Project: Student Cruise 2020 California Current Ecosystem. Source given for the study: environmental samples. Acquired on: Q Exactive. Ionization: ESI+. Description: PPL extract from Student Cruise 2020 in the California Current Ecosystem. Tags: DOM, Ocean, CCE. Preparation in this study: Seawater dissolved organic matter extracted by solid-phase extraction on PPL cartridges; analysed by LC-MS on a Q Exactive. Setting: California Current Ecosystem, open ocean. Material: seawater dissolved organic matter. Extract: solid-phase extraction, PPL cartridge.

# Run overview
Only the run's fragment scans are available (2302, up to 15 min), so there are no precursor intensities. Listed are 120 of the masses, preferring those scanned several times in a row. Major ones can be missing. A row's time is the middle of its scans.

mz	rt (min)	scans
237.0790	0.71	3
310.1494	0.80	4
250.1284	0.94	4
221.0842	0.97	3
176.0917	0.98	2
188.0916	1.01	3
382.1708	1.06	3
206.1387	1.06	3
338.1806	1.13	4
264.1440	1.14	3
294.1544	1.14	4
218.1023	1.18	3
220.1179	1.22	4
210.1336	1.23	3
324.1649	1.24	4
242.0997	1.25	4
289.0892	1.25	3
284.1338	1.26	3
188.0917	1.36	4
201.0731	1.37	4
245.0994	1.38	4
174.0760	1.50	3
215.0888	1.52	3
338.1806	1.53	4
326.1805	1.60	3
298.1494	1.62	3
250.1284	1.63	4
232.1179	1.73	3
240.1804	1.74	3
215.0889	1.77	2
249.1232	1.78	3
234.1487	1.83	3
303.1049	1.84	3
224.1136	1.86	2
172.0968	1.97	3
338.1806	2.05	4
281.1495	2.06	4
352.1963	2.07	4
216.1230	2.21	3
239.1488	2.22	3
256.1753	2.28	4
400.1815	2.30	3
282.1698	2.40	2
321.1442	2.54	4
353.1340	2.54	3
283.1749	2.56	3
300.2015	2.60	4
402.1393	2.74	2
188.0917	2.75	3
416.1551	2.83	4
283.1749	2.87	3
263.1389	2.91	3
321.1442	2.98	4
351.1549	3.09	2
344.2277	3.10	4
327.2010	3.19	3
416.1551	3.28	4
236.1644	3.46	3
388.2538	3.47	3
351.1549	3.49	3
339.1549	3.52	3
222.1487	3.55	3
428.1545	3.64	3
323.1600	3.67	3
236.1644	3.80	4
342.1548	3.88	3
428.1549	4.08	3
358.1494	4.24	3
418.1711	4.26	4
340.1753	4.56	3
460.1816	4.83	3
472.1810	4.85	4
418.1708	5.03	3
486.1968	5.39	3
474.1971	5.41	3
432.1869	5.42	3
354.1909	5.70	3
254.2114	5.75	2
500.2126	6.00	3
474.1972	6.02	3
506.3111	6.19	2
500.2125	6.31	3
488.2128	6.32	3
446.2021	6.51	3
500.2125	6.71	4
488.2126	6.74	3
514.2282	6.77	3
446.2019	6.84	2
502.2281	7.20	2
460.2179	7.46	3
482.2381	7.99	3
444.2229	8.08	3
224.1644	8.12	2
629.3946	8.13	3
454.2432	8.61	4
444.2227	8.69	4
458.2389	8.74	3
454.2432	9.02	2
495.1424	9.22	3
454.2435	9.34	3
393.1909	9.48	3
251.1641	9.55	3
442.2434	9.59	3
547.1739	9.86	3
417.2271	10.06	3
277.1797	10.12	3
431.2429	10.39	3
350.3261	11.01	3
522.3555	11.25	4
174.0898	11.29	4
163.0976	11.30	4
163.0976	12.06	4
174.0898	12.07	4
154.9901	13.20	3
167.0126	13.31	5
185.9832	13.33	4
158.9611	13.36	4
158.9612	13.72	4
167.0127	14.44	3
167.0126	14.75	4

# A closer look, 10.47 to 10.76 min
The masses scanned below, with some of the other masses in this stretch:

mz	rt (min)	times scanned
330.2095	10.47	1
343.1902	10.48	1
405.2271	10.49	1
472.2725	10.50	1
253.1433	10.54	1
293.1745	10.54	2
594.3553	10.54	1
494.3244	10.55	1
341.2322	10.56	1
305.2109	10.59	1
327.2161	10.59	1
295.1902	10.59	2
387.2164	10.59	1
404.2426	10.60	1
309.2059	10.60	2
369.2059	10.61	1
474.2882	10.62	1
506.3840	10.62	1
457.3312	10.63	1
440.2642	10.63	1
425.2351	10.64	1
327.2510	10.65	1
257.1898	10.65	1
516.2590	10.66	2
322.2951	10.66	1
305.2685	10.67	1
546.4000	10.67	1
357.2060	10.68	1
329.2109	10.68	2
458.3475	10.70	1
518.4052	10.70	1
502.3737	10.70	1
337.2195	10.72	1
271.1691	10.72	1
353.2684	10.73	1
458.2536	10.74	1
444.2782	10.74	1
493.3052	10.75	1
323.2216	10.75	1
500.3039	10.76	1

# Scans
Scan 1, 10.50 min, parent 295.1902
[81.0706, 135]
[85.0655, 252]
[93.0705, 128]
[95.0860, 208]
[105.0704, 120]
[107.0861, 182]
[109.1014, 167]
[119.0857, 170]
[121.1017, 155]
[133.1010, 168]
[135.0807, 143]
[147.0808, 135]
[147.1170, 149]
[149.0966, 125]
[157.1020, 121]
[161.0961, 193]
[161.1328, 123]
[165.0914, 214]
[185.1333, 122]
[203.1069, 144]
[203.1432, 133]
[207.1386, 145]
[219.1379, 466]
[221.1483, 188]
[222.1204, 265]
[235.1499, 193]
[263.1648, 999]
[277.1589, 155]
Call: Fragment formulas: 263.1648 C16H23O3+, 219.1379 C14H19O2+, 165.0914 C10H13O2+, 161.0961 C11H13O+, 95.0860 C7H11+, 85.0655 C5H9O+. Likely formula C17H26O4 ([M+H]+, ion C17H27O4+).

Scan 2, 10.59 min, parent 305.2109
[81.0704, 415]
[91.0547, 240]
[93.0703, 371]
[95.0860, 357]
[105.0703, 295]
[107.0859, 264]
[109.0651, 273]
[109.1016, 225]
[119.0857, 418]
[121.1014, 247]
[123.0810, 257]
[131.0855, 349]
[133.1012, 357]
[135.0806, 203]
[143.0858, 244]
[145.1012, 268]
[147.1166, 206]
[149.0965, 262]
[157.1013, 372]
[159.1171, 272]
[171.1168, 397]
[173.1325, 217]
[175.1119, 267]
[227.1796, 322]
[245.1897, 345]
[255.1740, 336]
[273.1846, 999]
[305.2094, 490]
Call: Neutral losses: CH4O to 273.1846, C2H4O2 to 245.1897. By mass alone: 171.1168 C13H15+, 157.1013 C12H13+, 119.0857 C9H11+, 93.0703 C7H9+, 81.0704 C6H9+.

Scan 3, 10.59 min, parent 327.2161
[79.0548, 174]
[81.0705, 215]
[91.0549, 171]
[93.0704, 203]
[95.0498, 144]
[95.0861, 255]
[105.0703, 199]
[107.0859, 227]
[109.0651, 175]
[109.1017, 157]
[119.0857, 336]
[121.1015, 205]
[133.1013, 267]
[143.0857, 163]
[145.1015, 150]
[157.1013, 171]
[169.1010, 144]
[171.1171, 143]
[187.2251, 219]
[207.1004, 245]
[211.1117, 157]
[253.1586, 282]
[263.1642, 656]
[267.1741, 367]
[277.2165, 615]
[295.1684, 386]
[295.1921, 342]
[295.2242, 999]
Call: Neutral losses: CH4O to 295.1921. Assigned ions: 295.1921 C17H27O4+, 263.1642 C16H23O3+, 133.1013 C10H13+, 119.0857 C9H11+, 107.0859 C8H11+, 95.0861 C7H11+. Best ion formula, uncertain: C18H31O5+.

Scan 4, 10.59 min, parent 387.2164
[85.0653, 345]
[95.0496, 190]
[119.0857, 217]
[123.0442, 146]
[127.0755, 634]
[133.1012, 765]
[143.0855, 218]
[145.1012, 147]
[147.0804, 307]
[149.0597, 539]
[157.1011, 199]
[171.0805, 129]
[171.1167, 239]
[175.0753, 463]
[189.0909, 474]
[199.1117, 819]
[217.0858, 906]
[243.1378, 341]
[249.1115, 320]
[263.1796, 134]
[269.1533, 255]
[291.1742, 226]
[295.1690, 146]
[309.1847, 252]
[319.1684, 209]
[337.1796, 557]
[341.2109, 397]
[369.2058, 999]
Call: Fragments: 369.2058 C23H29O4+, 217.0858 C13H13O3+, 199.1117 C14H15O+, 133.1012 C10H13+. Composition C23H31O5+; not identified further.

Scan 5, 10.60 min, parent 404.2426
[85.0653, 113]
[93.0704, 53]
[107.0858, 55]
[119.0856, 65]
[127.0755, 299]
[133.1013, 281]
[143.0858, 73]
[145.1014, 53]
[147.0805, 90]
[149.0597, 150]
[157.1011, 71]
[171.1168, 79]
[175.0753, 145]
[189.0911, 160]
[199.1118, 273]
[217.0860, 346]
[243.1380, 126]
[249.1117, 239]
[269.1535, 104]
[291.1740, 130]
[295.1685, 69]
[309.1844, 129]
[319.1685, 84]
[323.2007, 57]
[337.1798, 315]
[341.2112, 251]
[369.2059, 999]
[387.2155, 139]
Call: Assigned product ions: 369.2059 C23H29O4+, 337.1798 C22H25O3+, 217.0860 C13H13O3+. Likely formula C23H30O5 ([M+NH4]+, ion C23H34NO5+).

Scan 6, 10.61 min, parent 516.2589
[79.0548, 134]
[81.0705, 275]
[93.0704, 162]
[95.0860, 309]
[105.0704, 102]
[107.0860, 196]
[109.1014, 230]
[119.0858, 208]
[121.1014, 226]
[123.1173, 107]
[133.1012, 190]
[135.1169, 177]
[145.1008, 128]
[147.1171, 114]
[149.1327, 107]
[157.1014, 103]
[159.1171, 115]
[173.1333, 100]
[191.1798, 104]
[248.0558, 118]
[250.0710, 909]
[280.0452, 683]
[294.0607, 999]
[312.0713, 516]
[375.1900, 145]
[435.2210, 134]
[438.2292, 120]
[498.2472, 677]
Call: Assigned product ions: 312.0713 C13H14NO8+, 294.0607 C13H12NO7+, 280.0452 C12H10NO7+, 250.0710 C12H12NO5+. Composition C28H38NO8+; not identified further.

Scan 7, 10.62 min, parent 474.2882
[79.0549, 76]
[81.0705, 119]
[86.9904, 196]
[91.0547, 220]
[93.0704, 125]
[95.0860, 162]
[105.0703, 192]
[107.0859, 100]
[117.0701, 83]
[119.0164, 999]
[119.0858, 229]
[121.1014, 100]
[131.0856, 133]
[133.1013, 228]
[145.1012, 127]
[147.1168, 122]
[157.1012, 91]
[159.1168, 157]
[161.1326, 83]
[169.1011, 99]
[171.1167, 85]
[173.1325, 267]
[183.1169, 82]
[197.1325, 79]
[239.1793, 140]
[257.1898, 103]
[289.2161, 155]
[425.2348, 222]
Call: Fragments: 173.1325 C13H17+, 133.1013 C10H13+, 119.0858 C9H11+, 119.0164 C4H7O2S+, 91.0547 C7H7+, 86.9904 C3H3OS+. Likely formula C24H40O6S ([M+NH4]+, ion C24H44NO6S+).

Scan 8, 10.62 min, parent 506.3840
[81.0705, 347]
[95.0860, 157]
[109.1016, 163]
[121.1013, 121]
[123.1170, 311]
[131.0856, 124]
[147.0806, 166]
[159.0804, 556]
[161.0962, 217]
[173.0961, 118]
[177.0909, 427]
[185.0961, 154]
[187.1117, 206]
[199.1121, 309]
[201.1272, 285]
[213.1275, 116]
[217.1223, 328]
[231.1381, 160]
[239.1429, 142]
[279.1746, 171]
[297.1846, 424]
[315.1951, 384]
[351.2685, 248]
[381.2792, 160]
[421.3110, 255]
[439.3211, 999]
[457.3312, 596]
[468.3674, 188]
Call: Peaks explained: 457.3312 C29H45O4+, 439.3211 C29H43O3+. Likely formula C30H48O5 ([M+NH4]+, ion C30H52NO5+).

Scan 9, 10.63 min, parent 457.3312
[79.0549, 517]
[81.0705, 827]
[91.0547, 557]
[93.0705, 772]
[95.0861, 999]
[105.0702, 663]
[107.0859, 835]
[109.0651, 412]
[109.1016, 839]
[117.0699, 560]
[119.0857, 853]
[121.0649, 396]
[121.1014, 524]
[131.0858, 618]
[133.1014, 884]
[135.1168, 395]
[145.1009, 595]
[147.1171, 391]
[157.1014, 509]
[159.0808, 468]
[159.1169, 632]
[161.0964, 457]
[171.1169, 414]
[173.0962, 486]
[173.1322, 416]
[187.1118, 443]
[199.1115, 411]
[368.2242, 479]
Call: Peaks explained: 133.1014 C10H13+, 95.0861 C7H11+. Composition C29H45O4+; not identified further.

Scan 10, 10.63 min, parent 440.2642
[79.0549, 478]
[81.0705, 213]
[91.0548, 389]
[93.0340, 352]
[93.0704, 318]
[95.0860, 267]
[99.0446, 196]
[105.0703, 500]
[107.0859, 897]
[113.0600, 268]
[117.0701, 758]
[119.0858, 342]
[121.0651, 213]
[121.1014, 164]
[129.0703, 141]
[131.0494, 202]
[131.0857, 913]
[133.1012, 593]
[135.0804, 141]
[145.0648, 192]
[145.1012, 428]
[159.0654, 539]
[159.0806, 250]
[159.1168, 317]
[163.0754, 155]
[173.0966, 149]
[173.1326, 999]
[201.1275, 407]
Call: Fragments: 173.1326 C13H17+, 159.0654 C7H11O4+, 133.1012 C10H13+, 131.0857 C10H11+, 117.0701 C9H9+, 107.0859 C8H11+. Likely formula C23H34O7 ([M+NH4]+, ion C23H38NO7+).

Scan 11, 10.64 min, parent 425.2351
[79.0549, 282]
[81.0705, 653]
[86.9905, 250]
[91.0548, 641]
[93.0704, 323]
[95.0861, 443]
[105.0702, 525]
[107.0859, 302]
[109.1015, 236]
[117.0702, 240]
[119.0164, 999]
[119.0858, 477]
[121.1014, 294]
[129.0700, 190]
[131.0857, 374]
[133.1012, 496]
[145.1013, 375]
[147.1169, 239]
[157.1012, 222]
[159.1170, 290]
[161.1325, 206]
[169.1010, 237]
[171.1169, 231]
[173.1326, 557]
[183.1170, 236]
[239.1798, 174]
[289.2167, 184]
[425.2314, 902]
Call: Candidate ion formulas, none certain: C23H37O5S+, score 0.84. Assuming C23H37O5S+: fragments: 119.0164 C4H7O2S+, 91.0548 C7H7+, 81.0705 C6H9+.

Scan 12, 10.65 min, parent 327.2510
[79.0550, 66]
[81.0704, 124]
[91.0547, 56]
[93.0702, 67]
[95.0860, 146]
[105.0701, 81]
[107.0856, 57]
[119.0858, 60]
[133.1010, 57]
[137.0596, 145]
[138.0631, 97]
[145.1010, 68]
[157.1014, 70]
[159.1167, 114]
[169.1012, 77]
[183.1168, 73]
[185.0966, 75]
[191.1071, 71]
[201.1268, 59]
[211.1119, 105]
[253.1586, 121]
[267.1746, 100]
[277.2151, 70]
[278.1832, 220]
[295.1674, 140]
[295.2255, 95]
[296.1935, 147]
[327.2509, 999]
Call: Neutral losses: CH4O to 295.2255. Composition C17H36NaO4+; not identified further. This ion alone may not settle the call.

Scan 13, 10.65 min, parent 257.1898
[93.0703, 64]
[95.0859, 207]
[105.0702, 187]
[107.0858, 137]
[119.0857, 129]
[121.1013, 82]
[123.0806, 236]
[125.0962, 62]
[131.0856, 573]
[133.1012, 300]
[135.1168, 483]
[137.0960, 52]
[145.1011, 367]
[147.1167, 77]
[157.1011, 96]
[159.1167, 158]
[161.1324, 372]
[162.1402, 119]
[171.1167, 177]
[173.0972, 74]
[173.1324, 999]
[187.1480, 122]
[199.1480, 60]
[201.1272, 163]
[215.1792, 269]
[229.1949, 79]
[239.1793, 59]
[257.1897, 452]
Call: Peaks explained: 173.1324 C13H17+, 161.1324 C12H17+, 145.1011 C11H13+, 135.1168 C10H15+, 133.1012 C10H13+, 131.0856 C10H11+. Composition C18H25O+; not identified further.

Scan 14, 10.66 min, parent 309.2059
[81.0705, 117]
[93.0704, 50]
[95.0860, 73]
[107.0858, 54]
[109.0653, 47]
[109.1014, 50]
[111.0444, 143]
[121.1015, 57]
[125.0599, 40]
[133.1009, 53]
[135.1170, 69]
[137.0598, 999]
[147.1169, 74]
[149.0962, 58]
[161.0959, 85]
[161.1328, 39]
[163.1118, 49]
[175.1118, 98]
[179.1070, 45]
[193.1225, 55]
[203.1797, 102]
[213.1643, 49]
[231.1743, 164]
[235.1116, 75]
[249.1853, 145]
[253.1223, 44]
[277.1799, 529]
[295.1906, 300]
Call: Neutral losses: CH4O to 277.1799, C2H4O2 to 249.1853. Likely formula C18H28O4 ([M+H]+, ion C18H29O4+).

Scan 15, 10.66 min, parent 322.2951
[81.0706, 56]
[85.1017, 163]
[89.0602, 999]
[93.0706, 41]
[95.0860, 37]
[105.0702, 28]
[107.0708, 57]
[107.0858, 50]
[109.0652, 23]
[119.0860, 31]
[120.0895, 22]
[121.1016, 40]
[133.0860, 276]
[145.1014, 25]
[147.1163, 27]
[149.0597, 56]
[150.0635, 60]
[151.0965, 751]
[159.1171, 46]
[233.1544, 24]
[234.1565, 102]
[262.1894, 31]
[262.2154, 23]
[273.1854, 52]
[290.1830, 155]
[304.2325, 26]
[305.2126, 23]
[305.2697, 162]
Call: Neutral losses: NH3 to 305.2697. Assigned ions: 305.2697 C17H37O4+, 151.0965 C6H15O4+, 107.0858 C8H11+, 107.0708 C4H11O3+, 85.1017 C6H13+, 81.0706 C6H9+. [M+NH4]+ of C17H36O4; a weak lead is 2-[2-(2-undecoxyethoxy)ethoxy]ethanol, CCCCCCCCCCCOCCOCCOCCO or something close to it. Likely class: Organooxygen compounds.

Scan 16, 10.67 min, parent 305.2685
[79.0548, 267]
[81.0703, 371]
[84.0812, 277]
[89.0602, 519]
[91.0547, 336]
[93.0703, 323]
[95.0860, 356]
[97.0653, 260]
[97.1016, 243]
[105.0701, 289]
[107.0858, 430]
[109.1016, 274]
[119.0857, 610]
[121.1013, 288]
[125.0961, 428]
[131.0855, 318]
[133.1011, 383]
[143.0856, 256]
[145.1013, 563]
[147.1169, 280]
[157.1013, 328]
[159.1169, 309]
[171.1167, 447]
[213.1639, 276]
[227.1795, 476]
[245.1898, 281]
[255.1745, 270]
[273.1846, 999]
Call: Elutes with scan 15, and together they fit one molecule, C17H36O4, as [M+NH4]+ there and [M+H]+ here. Going by this scan only: By mass alone: 95.0860 C7H11+, 93.0703 C7H9+, 91.0547 C7H7+, 89.0602 C4H9O2+, 81.0703 C6H9+. Often a marker: 91.0547 (benzyl or tropylium), 89.0602 (polyethylene glycol unit); isomers are possible.

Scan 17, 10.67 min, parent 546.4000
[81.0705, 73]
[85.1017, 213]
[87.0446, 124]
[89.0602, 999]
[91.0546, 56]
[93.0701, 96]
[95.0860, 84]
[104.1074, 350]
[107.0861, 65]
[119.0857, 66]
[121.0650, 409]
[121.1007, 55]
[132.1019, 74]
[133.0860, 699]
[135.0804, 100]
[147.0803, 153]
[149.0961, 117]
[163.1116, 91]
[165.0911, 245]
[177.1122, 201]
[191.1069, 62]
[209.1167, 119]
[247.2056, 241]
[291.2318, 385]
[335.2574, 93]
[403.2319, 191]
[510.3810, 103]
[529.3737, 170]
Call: Assigned product ions: 529.3737 C29H53O8+, 291.2318 C19H31O2+, 247.2056 C17H27O+, 165.0911 C10H13O2+, 121.0650 C8H9O+, 85.1017 C6H13+. Composition C29H56NO8+; not identified further. Likely class: Benzene and substituted derivatives.

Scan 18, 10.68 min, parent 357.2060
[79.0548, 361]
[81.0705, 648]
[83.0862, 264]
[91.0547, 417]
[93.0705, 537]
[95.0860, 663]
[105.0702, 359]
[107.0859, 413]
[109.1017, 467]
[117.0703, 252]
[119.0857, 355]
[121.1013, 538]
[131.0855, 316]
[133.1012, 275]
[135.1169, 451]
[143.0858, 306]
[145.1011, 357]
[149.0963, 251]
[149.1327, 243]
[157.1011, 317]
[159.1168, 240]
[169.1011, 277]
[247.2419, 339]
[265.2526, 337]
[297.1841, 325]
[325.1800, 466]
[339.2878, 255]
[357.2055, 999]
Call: Fragments: 121.1013 C9H13+, 95.0860 C7H11+, 81.0705 C6H9+. Composition C22H29O4+; not identified further.
Possible structures for C22H30O5 [M+H-H2O]+ (probability): Cicaprost, CCC#CCC(C)C(O)C#CC1C(O)CC2CC(=CCOCC(=O)O)CC21 (16%) | not listed (84%)

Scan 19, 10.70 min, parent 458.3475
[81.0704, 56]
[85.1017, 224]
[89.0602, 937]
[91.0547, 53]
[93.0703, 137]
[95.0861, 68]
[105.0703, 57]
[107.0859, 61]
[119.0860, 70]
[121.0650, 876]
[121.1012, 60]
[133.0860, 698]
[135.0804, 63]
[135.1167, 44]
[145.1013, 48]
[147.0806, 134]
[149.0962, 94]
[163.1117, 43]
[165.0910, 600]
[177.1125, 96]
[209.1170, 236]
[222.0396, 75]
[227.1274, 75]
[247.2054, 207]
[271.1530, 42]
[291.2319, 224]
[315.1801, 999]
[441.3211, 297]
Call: Fragment formulas: 315.1801 C16H27O6+, 121.0650 C8H9O+. Likely formula C25H44O6 ([M+NH4]+, ion C25H48NO6+). Likely class: Benzene and substituted derivatives.
Possible structures for C25H44O6 [M+NH4]+ (probability): CCCCCCC(C)(C)c1ccc(OCCOCCOCCOCCOCCO)cc1 (28%) | CCCCCCCCCc1ccc(OCCOCCOCCOCCOCCO)cc1 (14%) | not listed (58%)

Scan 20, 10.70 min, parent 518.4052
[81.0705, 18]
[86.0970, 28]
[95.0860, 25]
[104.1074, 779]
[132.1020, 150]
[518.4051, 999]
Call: Fragment formulas: 132.1020 C6H14NO2+, 104.1074 C5H14NO+. [M+H]+ of C28H55NO7; a weak lead is LDGCC 18:0, CCCCCCCCCCCCCCCCCC(=O)OCC(O)COC(OCC[N+](C)(C)C)C(=O)[O-] or something close to it.

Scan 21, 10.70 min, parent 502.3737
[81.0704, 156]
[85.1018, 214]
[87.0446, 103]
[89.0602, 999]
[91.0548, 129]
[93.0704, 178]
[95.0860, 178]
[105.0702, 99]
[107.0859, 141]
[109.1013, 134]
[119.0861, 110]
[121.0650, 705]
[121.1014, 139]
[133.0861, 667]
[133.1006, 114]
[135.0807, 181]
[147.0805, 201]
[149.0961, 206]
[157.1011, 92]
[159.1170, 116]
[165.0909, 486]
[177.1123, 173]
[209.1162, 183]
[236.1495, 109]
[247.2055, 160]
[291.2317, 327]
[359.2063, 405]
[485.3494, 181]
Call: Neutral losses: NH3 to 485.3494. Fragments: 359.2063 C18H31O7+, 165.0909 C10H13O2+, 121.0650 C8H9O+, 85.1018 C6H13+. Likely formula C27H48O7 ([M+NH4]+, ion C27H52NO7+). Likely class: Benzene and substituted derivatives.
Possible structures for C27H48O7 [M+NH4]+ (probability): CCCCCCC(C)(C)c1ccc(OCCOCCOCCOCCOCCOCCO)cc1 (21%) | CCCCCCCCCc1ccc(OCCOCCOCCOCCOCCOCCO)cc1 (14%) | not listed (65%)

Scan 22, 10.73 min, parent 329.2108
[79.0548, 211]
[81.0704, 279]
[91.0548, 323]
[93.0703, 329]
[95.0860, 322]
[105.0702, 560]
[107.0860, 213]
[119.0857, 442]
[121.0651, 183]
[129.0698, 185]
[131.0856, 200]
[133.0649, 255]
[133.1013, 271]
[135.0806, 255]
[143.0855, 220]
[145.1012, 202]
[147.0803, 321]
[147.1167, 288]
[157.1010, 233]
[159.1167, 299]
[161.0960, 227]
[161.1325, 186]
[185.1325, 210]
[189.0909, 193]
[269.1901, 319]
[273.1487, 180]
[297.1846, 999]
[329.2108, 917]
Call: Neutral losses: CH4O to 297.1846, C4H8 to 273.1487, C2H4O2 to 269.1901. Fragments: 119.0857 C9H11+, 105.0702 C8H9+, 93.0703 C7H9+. Composition C21H29O3+; not identified further.

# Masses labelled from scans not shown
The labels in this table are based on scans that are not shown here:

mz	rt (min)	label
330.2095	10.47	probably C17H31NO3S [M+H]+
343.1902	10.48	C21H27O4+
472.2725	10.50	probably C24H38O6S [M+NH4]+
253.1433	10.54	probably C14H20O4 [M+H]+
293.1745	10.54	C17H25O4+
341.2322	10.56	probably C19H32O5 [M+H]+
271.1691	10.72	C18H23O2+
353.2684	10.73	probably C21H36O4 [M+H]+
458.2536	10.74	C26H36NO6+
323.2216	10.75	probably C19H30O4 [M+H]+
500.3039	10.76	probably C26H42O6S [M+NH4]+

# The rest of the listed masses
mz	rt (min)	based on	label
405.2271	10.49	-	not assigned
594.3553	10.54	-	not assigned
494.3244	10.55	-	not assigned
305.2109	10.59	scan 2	not assigned
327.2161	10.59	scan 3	tentatively C18H31O5+
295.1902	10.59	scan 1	probably C17H26O4 [M+H]+
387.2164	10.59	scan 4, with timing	probably [M+H]+ of the molecule that gives 404.2426 (C23H30O5)
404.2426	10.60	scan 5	probably C23H30O5 [M+NH4]+
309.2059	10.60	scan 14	probably C18H28O4 [M+H]+
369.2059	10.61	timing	probably [M+H-H2O]+ of the molecule that gives 404.2426 (C23H30O5)
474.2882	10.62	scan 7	probably C24H40O6S [M+NH4]+
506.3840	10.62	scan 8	probably C30H48O5 [M+NH4]+
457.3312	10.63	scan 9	C29H45O4+
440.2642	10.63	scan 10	probably C23H34O7 [M+NH4]+
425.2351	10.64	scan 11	not assigned
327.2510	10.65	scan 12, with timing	probably [M+Na]+ of the molecule that gives 322.2951 (tentatively 2-[2-(2-undecoxyethoxy)ethoxy]ethanol or an isomer), usually a lab contaminant
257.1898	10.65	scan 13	C18H25O+
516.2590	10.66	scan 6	C28H38NO8+
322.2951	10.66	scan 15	tentatively 2-[2-(2-undecoxyethoxy)ethoxy]ethanol or an isomer, C17H36O4 [M+NH4]+, usually a lab contaminant
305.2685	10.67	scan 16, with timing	probably [M+H]+ of the molecule that gives 322.2951 (tentatively 2-[2-(2-undecoxyethoxy)ethoxy]ethanol or an isomer), usually a lab contaminant
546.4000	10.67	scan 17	C29H56NO8+
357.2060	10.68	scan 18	C22H29O4+
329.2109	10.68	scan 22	C21H29O3+
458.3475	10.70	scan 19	probably C25H44O6 [M+NH4]+
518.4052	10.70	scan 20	tentatively LDGCC 18:0 or an isomer, C28H55NO7 [M+H]+
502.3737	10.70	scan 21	probably C27H48O7 [M+NH4]+
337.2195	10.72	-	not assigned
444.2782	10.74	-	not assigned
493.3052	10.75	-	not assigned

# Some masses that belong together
- At 10.60 min, 3 masses probably come from one molecule, C23H30O5: 404.2426 [M+NH4]+, 387.2164 [M+H]+ and 369.2059 [M+H-H2O]+.
- At 10.66 min, 3 masses probably come from one molecule, tentatively 2-[2-(2-undecoxyethoxy)ethoxy]ethanol or an isomer (C17H36O4), usually a lab contaminant: 322.2951 [M+NH4]+, 305.2685 [M+H]+ and 327.2510 [M+Na]+.